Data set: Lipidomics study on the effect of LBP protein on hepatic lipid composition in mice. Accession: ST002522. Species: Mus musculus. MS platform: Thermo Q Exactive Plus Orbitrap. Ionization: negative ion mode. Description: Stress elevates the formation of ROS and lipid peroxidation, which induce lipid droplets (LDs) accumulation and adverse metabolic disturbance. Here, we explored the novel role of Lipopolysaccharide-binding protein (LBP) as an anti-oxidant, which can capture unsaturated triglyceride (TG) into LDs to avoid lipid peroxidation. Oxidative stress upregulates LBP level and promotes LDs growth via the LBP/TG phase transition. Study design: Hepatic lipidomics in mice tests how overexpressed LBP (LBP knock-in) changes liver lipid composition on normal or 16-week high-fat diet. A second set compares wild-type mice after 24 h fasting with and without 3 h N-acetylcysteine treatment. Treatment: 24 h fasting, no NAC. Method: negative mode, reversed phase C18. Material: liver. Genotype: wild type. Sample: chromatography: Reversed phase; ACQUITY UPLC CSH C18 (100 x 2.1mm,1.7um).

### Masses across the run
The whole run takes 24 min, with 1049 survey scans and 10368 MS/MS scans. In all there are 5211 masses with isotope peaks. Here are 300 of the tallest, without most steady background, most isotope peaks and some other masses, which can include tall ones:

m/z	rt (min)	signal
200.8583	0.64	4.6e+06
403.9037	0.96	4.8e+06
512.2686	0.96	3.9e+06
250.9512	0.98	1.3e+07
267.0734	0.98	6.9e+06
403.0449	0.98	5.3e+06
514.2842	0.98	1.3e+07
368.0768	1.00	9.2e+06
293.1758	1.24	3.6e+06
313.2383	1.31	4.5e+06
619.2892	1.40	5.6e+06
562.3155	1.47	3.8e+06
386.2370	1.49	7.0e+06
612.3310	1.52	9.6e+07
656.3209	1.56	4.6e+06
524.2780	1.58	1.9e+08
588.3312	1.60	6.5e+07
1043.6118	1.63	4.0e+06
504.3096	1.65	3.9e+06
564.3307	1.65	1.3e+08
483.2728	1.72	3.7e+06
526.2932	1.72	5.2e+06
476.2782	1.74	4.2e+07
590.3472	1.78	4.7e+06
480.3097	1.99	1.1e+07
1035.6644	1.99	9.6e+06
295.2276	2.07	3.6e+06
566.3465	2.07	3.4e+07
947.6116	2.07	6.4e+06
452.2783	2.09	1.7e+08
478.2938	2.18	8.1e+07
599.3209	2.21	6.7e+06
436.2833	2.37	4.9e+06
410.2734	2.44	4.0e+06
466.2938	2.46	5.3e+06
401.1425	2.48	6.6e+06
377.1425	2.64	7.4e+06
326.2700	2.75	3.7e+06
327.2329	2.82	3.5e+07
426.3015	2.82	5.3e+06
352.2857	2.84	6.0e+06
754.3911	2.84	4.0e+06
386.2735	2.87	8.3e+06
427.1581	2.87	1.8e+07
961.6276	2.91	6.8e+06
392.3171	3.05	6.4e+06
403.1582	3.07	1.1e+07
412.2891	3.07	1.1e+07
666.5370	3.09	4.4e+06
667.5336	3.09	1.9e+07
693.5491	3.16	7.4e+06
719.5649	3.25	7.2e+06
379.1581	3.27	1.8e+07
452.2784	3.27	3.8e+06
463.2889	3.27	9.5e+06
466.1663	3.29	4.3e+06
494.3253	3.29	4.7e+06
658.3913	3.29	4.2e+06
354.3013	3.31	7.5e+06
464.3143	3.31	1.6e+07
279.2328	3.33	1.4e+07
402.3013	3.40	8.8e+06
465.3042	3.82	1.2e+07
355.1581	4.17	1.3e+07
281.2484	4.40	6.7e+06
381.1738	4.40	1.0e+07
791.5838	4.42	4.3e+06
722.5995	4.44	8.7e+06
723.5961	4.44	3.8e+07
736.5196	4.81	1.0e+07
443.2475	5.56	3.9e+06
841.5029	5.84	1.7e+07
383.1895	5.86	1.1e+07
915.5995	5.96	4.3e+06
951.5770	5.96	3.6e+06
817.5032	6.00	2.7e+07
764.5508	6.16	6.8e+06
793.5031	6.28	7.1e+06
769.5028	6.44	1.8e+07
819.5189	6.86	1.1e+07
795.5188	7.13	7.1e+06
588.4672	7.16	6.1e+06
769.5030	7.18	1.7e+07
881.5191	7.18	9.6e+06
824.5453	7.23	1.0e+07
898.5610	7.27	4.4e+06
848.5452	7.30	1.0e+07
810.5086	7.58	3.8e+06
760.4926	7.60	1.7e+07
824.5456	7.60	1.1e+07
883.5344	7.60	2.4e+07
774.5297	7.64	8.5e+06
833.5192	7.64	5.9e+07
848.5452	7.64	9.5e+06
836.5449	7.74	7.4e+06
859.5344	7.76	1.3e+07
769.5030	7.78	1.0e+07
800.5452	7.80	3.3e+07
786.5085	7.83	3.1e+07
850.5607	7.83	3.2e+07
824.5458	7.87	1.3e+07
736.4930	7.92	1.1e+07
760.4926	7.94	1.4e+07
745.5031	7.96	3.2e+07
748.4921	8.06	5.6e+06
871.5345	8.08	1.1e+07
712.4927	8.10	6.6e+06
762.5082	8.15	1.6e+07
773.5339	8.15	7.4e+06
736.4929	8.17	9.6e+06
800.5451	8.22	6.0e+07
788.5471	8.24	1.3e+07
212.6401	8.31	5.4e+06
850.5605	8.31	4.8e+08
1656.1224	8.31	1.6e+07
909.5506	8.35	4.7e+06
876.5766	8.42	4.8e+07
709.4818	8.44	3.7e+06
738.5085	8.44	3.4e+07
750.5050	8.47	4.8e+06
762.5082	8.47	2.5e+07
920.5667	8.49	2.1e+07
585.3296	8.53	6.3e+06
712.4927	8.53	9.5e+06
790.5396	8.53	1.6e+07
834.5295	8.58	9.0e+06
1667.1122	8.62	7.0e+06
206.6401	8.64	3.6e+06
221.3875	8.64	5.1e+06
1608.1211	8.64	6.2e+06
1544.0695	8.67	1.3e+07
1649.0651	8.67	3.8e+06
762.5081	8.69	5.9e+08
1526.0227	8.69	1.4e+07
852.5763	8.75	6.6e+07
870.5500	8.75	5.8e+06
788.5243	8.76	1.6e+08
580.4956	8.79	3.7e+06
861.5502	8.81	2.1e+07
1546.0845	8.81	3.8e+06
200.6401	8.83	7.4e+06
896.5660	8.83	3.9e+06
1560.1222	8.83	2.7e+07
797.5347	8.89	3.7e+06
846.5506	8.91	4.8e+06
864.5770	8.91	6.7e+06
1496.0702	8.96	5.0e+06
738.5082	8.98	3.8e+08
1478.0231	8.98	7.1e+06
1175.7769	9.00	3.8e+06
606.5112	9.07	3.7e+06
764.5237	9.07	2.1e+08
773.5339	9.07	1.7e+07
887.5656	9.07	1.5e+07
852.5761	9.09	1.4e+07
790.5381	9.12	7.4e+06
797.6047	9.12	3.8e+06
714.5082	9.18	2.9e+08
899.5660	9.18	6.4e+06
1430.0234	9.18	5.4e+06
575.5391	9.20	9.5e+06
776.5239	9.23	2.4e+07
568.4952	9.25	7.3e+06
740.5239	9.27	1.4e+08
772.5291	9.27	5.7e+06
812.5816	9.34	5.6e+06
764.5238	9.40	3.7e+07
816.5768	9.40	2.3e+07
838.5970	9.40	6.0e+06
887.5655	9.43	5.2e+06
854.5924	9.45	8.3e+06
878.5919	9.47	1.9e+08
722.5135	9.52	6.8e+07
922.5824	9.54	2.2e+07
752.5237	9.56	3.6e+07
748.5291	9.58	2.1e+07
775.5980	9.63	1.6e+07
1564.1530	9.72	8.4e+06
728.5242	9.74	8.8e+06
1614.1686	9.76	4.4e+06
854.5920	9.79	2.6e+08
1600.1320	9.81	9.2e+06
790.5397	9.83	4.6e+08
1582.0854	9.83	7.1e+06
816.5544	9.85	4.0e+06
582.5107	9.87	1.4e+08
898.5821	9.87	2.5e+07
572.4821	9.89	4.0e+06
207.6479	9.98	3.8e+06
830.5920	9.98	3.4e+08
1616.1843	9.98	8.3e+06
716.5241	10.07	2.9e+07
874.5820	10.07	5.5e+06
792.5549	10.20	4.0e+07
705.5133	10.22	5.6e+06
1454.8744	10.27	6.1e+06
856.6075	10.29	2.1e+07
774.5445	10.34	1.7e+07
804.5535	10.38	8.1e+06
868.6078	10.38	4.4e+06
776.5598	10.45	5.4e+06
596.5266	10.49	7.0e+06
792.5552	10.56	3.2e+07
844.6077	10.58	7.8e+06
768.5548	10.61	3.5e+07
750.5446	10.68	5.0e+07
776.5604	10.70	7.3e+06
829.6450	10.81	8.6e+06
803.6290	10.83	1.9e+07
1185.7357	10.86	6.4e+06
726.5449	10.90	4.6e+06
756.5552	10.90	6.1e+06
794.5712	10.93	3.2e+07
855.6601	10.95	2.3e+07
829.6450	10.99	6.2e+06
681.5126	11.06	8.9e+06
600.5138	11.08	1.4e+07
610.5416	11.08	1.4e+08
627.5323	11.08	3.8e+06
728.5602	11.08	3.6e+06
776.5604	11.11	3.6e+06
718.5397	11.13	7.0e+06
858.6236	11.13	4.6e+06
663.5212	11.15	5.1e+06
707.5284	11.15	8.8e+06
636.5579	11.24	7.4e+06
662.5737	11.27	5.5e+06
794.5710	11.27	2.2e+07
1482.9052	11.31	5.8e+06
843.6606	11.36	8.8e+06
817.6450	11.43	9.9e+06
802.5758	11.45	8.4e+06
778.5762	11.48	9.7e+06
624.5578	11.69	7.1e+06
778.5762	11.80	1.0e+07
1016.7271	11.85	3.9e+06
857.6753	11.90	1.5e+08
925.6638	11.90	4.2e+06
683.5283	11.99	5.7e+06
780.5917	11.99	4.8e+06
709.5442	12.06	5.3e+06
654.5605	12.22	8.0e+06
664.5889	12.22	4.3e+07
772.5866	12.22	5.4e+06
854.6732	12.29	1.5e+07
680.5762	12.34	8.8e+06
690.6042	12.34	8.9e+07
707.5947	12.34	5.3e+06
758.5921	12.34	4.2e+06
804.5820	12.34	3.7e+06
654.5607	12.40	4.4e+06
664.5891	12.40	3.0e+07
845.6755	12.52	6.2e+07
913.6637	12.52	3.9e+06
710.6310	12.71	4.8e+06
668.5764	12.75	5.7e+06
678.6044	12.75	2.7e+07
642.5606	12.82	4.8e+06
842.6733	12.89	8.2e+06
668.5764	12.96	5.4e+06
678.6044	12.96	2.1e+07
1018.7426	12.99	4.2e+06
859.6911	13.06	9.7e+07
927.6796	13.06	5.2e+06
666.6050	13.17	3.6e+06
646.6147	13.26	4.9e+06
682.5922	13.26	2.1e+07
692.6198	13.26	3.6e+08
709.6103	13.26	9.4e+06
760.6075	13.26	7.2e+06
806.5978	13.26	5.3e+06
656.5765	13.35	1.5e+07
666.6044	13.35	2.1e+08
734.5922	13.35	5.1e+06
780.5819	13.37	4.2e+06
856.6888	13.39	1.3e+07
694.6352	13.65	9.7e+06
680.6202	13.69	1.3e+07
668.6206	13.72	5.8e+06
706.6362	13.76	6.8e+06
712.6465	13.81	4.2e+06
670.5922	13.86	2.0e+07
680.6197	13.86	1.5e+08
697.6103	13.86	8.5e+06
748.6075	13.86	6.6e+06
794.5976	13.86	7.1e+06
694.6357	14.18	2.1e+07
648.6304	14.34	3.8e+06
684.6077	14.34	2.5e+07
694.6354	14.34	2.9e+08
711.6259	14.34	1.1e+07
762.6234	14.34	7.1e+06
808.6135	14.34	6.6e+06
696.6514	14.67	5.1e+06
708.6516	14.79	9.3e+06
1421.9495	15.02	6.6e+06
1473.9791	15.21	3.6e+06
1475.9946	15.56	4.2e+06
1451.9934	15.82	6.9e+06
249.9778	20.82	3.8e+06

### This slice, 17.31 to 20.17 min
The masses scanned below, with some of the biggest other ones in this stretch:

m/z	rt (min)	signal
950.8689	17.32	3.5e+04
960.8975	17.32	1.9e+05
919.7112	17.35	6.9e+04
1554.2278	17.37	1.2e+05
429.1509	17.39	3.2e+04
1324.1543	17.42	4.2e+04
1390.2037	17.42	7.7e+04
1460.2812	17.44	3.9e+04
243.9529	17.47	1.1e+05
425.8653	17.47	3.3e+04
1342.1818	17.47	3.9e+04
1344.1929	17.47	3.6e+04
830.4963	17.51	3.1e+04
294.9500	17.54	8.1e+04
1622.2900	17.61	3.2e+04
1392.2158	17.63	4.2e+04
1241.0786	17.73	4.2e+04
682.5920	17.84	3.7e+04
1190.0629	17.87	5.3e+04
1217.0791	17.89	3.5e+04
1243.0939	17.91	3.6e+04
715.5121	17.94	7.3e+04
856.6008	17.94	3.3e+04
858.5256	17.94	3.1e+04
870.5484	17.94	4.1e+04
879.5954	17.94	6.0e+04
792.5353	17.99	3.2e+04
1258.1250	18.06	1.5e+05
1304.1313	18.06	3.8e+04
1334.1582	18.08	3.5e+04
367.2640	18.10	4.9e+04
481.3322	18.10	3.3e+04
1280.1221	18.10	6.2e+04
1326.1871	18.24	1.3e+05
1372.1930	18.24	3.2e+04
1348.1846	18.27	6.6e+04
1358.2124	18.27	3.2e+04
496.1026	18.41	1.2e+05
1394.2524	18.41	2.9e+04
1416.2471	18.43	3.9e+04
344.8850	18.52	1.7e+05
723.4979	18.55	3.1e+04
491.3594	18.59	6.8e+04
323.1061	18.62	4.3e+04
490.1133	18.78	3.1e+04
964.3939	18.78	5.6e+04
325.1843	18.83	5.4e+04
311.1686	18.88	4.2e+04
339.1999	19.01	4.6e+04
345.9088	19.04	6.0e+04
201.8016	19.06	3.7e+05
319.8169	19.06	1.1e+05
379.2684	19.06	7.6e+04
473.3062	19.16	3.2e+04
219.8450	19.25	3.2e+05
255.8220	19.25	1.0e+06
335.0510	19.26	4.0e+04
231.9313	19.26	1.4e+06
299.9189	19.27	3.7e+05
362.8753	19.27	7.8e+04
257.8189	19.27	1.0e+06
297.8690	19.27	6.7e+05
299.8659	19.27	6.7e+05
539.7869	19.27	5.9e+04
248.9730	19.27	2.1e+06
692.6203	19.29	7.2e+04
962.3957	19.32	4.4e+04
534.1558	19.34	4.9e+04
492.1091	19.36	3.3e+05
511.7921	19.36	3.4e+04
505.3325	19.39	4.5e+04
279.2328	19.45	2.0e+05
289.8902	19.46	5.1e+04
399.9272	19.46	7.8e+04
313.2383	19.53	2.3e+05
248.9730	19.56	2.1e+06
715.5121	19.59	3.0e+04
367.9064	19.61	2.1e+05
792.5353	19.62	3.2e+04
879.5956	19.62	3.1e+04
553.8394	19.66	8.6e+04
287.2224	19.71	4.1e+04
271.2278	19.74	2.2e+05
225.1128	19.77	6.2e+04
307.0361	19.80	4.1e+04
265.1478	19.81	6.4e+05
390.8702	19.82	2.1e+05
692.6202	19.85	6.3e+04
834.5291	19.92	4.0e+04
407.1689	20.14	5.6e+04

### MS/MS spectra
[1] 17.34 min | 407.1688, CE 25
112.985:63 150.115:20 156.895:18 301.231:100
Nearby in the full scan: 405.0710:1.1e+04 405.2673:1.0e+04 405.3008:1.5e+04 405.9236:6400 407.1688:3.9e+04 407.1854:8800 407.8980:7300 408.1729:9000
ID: Ion formula C19H26F3O6-; adduct and structure open. This ion alone may not settle the call. Much of the strong signal is not assigned to this ion.

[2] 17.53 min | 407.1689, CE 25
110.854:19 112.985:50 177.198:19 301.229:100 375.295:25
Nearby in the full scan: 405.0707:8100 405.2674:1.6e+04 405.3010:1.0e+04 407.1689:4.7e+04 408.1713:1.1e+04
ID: Ion formula C19H26F3O6-; adduct and structure open. This ion alone may not settle the call. Much of the strong signal is not assigned to this ion.

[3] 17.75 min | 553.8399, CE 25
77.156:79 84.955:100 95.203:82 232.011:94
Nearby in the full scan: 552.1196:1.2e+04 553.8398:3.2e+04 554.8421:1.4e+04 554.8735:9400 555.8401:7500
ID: Likely inorganic or metal-containing ion. This scan alone may not settle the call.

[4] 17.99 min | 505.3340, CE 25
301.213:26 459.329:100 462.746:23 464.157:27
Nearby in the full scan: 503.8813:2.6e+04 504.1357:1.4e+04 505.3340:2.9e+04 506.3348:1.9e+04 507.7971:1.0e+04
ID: Best ion formula, uncertain: C33H45O4-. This scan alone may not settle the call.

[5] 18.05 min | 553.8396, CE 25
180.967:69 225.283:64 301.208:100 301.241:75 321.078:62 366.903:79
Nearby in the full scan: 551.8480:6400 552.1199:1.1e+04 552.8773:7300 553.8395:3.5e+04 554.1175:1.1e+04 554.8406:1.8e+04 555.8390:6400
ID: Likely inorganic or metal-containing ion. This scan alone may not settle the call.

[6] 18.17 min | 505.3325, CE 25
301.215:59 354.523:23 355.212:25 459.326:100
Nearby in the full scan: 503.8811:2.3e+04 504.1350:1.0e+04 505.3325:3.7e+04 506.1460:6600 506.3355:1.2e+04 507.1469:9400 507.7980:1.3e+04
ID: Best ion formula, uncertain: C33H45O4-.

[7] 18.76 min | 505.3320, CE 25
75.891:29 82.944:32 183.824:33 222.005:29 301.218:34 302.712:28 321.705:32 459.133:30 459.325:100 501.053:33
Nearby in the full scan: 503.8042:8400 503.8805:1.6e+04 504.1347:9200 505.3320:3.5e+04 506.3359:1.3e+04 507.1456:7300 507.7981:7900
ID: Best ion formula, uncertain: C33H45O4-. This scan alone may not settle the call. Much of the strong signal is not assigned to this ion.

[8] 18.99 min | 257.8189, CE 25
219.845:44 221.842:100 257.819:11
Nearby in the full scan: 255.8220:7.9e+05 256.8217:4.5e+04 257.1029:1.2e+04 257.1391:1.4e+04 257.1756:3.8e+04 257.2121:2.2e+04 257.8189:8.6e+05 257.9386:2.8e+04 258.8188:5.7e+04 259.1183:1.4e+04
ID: Likely inorganic or metal-containing ion.

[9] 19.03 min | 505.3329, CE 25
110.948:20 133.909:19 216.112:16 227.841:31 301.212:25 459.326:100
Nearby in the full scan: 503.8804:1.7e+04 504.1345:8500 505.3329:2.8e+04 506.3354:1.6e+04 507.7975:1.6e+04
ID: Best ion formula, uncertain: C33H45O4-. This scan alone may not settle the call. Much of the strong signal is not assigned to this ion.

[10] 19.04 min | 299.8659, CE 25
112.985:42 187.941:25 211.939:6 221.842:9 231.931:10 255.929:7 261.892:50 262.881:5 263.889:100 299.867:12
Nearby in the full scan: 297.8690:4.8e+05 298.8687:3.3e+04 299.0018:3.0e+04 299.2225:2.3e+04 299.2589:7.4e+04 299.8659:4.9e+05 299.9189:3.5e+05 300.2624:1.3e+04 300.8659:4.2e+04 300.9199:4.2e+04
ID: Likely inorganic or metal-containing ion.

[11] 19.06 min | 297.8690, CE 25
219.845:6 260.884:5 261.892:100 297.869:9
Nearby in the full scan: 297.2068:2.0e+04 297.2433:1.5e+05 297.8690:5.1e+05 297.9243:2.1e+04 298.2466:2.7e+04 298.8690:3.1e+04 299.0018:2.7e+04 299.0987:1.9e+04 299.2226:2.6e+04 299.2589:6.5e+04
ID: Likely inorganic or metal-containing ion.

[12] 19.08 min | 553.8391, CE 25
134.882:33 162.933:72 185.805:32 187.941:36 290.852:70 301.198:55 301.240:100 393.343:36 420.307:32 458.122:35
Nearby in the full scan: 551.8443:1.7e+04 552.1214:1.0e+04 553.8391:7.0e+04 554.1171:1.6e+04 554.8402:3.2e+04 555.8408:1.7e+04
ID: Likely inorganic or metal-containing ion. This scan alone may not settle the call.

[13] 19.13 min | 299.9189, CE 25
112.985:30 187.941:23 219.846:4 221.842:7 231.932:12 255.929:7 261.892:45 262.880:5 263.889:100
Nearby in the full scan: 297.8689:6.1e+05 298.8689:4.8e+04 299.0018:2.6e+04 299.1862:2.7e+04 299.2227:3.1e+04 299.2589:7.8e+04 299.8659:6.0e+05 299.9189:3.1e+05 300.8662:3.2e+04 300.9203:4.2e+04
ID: Likely inorganic or metal-containing ion. The spectrum may be mixed.

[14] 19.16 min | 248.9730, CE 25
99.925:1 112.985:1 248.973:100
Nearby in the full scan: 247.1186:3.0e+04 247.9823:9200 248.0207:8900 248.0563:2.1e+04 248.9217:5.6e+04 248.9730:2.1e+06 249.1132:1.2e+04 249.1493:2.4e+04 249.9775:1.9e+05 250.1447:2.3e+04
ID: Likely inorganic or metal-containing ion. This scan alone may not settle the call.

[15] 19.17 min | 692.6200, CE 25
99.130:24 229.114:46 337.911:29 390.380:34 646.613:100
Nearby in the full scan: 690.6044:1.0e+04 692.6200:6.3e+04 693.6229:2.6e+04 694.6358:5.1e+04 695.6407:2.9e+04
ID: Ion formula C43H82NO5-; adduct and structure open. Much of the strong signal is not assigned to this ion.

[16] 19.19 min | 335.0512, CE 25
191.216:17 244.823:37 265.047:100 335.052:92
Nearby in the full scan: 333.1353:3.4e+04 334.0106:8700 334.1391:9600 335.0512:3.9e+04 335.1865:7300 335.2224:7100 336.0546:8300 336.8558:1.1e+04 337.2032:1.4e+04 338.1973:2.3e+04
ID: [M-H]- of C15H10F6O2; probably Bisphenol AF, Oc1ccc(C(c2ccc(O)cc2)(C(F)(F)F)C(F)(F)F)cc1 or a near isomer.
Fragment ions:
  265.047: C14H8F3O2- (loss of CHF3)
  335.052: C15H9F6O2- (precursor)
Structure candidates for C15H10F6O2 [M-H]-, most likely first:
  Bisphenol AF, Oc1ccc(C(c2ccc(O)cc2)(C(F)(F)F)C(F)(F)F)cc1: 0.11
  other: 0.89

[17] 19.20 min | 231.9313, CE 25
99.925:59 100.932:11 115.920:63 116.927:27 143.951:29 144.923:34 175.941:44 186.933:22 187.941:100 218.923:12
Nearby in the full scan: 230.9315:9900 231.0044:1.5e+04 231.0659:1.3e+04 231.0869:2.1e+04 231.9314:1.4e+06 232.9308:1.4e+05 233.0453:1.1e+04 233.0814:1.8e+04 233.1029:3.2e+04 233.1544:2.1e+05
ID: Likely inorganic or metal-containing ion.

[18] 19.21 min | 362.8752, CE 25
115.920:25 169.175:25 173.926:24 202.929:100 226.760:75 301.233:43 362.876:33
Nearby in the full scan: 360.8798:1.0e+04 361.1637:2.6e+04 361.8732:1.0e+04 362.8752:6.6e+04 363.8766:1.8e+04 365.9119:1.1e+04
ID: Likely inorganic or metal-containing ion.

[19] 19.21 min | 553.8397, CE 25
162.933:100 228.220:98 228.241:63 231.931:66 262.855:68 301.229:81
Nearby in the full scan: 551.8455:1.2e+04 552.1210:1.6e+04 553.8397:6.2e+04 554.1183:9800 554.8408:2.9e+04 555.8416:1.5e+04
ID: Likely inorganic or metal-containing ion. This scan alone may not settle the call.

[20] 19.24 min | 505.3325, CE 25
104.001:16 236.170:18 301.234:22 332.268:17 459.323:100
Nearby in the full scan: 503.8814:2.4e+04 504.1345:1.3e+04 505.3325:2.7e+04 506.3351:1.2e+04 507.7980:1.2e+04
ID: Best ion formula, uncertain: C33H45O4-. This scan alone may not settle the call.

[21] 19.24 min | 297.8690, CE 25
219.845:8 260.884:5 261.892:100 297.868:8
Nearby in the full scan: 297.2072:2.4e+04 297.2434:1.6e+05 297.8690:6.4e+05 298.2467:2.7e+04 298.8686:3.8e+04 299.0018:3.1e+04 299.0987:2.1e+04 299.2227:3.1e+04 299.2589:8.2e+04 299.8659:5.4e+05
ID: Likely inorganic or metal-containing ion.

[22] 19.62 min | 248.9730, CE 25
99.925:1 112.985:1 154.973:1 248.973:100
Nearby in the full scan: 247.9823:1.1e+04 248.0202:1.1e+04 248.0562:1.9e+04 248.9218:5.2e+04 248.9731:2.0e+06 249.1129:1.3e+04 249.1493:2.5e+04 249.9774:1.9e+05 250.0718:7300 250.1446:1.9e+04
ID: Likely inorganic or metal-containing ion. This scan alone may not settle the call.

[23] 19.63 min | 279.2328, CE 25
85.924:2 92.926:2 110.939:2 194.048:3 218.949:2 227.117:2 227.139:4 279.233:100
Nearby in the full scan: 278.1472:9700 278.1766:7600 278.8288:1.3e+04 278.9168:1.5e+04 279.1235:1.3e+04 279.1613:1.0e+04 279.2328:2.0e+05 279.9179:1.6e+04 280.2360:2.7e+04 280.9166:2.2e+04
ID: Best ion formula, uncertain: C18H31O2-. This scan alone may not settle the call.

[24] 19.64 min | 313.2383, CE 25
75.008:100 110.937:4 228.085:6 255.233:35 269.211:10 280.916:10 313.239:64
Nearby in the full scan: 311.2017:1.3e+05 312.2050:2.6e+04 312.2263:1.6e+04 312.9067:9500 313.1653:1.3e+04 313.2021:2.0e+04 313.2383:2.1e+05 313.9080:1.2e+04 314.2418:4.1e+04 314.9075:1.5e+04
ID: Ion C18H33O4-, likely [M-H]- of C18H34O4; structure open.

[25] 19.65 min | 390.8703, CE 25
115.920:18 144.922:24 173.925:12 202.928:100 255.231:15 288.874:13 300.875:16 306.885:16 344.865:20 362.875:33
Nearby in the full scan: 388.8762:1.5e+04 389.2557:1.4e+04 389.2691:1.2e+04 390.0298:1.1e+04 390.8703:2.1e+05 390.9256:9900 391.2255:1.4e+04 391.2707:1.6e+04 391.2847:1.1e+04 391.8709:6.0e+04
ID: Likely inorganic or metal-containing ion.

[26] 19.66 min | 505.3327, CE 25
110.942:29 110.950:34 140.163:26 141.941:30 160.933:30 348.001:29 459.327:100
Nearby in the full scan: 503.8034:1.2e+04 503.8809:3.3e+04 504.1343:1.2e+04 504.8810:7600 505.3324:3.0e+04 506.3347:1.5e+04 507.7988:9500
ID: Best ion formula, uncertain: C33H45O4-. Much of the strong signal is not assigned to this ion.

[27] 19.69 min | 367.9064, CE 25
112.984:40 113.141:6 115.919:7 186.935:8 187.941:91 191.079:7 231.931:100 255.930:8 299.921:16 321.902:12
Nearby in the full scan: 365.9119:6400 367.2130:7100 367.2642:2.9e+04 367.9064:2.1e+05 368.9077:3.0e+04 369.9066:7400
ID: Likely inorganic or metal-containing ion.

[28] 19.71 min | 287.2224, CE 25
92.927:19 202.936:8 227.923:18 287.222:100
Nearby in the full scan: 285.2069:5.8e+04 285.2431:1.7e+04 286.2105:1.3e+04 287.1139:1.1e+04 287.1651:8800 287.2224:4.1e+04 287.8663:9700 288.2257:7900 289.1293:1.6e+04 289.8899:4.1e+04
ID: Best ion formula, uncertain: C16H31O4-. Possibly formed in the source.

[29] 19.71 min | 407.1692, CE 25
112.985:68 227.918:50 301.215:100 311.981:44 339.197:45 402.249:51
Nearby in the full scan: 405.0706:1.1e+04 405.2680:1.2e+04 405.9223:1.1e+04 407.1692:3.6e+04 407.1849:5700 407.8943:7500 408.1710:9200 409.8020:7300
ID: Ion formula C19H26F3O6-; adduct and structure open. This ion alone may not settle the call. Much of the strong signal is not assigned to this ion.

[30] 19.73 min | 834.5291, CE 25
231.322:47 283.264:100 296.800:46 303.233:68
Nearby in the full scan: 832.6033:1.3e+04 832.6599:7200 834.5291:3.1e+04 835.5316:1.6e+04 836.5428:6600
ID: Best ion formula, uncertain: C46H77NO10P-. Likely class: Glycerophospholipids.
Fragment ions:
  283.264: C18H35O2-
  303.233: C20H31O2-

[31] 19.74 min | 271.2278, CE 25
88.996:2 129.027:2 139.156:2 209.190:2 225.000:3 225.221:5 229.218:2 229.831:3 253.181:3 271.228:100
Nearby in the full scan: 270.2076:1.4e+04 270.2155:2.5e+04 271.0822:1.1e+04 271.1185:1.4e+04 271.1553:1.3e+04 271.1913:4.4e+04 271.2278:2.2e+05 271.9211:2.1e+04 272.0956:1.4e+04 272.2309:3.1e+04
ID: Ion formula C16H31O3-; adduct and structure open.

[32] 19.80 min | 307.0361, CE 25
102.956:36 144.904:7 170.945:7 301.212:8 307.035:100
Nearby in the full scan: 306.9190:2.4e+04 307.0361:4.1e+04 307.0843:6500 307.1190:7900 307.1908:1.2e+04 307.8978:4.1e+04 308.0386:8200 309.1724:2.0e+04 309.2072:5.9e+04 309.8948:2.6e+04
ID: Likely inorganic or metal-containing ion. The spectrum may be mixed.

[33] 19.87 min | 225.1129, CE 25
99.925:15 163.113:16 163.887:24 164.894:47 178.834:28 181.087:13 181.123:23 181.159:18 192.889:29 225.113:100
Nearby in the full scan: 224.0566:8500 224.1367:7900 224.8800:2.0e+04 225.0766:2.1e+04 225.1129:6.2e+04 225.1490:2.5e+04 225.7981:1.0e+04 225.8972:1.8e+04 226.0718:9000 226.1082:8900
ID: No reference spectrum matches. No formula scored well. Losses from the precursor: CO2 to 181.123. The spectrum may be mixed.

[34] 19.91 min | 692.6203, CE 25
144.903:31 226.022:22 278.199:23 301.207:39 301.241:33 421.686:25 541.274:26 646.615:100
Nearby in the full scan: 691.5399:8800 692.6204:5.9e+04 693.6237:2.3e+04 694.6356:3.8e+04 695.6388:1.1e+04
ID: Best ion formula, uncertain: C43H82NO5-.

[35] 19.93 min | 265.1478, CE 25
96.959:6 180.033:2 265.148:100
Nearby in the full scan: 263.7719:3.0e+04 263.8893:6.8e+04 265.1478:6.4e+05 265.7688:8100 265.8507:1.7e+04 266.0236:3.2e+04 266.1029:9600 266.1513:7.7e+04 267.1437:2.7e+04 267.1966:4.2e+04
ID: [M-H]- of C12H26O4S; probably Dodecyl sulfate, CCCCCCCCCCCCOS(=O)(=O)O or a near isomer. This scan alone may not settle the call.
Fragment ions:
  96.959: HO4S-
  265.148: C12H25O4S- (precursor)

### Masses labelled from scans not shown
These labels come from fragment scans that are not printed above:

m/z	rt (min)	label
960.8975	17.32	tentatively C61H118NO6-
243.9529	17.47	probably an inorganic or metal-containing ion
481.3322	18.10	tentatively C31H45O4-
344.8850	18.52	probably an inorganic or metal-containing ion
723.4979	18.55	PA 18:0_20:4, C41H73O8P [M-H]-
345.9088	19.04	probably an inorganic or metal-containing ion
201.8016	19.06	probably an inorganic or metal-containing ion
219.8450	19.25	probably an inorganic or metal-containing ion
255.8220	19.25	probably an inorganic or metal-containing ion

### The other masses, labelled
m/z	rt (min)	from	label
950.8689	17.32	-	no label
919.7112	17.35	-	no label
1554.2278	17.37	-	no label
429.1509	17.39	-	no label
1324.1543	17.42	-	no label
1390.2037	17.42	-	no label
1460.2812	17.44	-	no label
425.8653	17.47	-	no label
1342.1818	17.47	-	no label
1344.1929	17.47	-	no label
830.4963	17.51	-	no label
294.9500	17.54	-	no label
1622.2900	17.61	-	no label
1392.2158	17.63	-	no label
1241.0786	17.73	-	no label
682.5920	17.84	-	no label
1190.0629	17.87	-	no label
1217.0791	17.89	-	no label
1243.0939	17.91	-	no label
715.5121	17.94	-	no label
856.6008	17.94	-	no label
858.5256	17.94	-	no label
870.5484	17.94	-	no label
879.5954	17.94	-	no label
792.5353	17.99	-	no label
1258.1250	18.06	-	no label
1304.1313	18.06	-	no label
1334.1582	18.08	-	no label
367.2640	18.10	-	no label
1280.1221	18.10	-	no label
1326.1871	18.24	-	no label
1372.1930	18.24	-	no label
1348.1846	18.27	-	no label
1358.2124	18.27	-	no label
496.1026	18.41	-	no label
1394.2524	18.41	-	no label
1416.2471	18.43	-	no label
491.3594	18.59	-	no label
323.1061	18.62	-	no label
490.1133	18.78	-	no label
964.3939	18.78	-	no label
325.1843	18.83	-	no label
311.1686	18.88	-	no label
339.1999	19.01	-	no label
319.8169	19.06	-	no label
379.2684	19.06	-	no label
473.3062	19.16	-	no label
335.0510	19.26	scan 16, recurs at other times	likely Bisphenol AF or an isomer, C15H10F6O2 [M-H]-, usually a lab contaminant (perhaps background, or a peak's tail)
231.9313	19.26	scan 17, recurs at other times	probably an inorganic or metal-containing ion (perhaps background, or a peak's tail)
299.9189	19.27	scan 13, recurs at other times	probably an inorganic or metal-containing ion (perhaps background, or a peak's tail)
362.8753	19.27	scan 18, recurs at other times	probably an inorganic or metal-containing ion (perhaps background, or a peak's tail)
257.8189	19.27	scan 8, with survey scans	probably an isotope peak of 255.8220
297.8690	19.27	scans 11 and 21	probably an inorganic or metal-containing ion
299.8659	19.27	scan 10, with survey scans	probably an isotope peak of 297.8690
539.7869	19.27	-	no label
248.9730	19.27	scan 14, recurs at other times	probably an inorganic or metal-containing ion (perhaps background, or a peak's tail)
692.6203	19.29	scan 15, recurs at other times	probably C43H82NO5- (the spectrum may be mixed) (perhaps background, or a peak's tail)
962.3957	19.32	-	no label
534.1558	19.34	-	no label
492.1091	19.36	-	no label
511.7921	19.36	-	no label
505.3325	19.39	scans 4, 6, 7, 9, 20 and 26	tentatively C33H45O4-
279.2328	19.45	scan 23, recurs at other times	tentatively C18H31O2- (perhaps background, or a peak's tail)
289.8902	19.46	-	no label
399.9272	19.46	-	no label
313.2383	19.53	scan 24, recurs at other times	probably C18H34O4 [M-H]- (perhaps background, or a peak's tail)
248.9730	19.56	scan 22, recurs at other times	probably an inorganic or metal-containing ion (perhaps background, or a peak's tail)
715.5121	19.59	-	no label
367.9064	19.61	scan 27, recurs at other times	probably an inorganic or metal-containing ion (perhaps background, or a peak's tail)
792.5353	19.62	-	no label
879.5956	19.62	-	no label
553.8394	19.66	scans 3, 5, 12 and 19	probably an inorganic or metal-containing ion
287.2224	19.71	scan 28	tentatively C16H31O4-
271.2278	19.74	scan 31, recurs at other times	probably C16H31O3- (perhaps background, or a peak's tail)
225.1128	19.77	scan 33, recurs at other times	no label (perhaps background, or a peak's tail)
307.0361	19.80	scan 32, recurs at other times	probably an inorganic or metal-containing ion (perhaps background, or a peak's tail)
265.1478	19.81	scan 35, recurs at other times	likely Dodecyl sulfate or an isomer, C12H26O4S [M-H]-, usually a lab contaminant (perhaps background, or a peak's tail)
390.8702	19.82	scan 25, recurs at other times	probably an inorganic or metal-containing ion (perhaps background, or a peak's tail)
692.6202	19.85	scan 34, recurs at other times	tentatively C43H82NO5- (perhaps background, or a peak's tail)
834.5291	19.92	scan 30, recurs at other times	tentatively C46H77NO10P- (perhaps background, or a peak's tail)
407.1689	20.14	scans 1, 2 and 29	probably C19H26F3O6- (the spectrum may be mixed)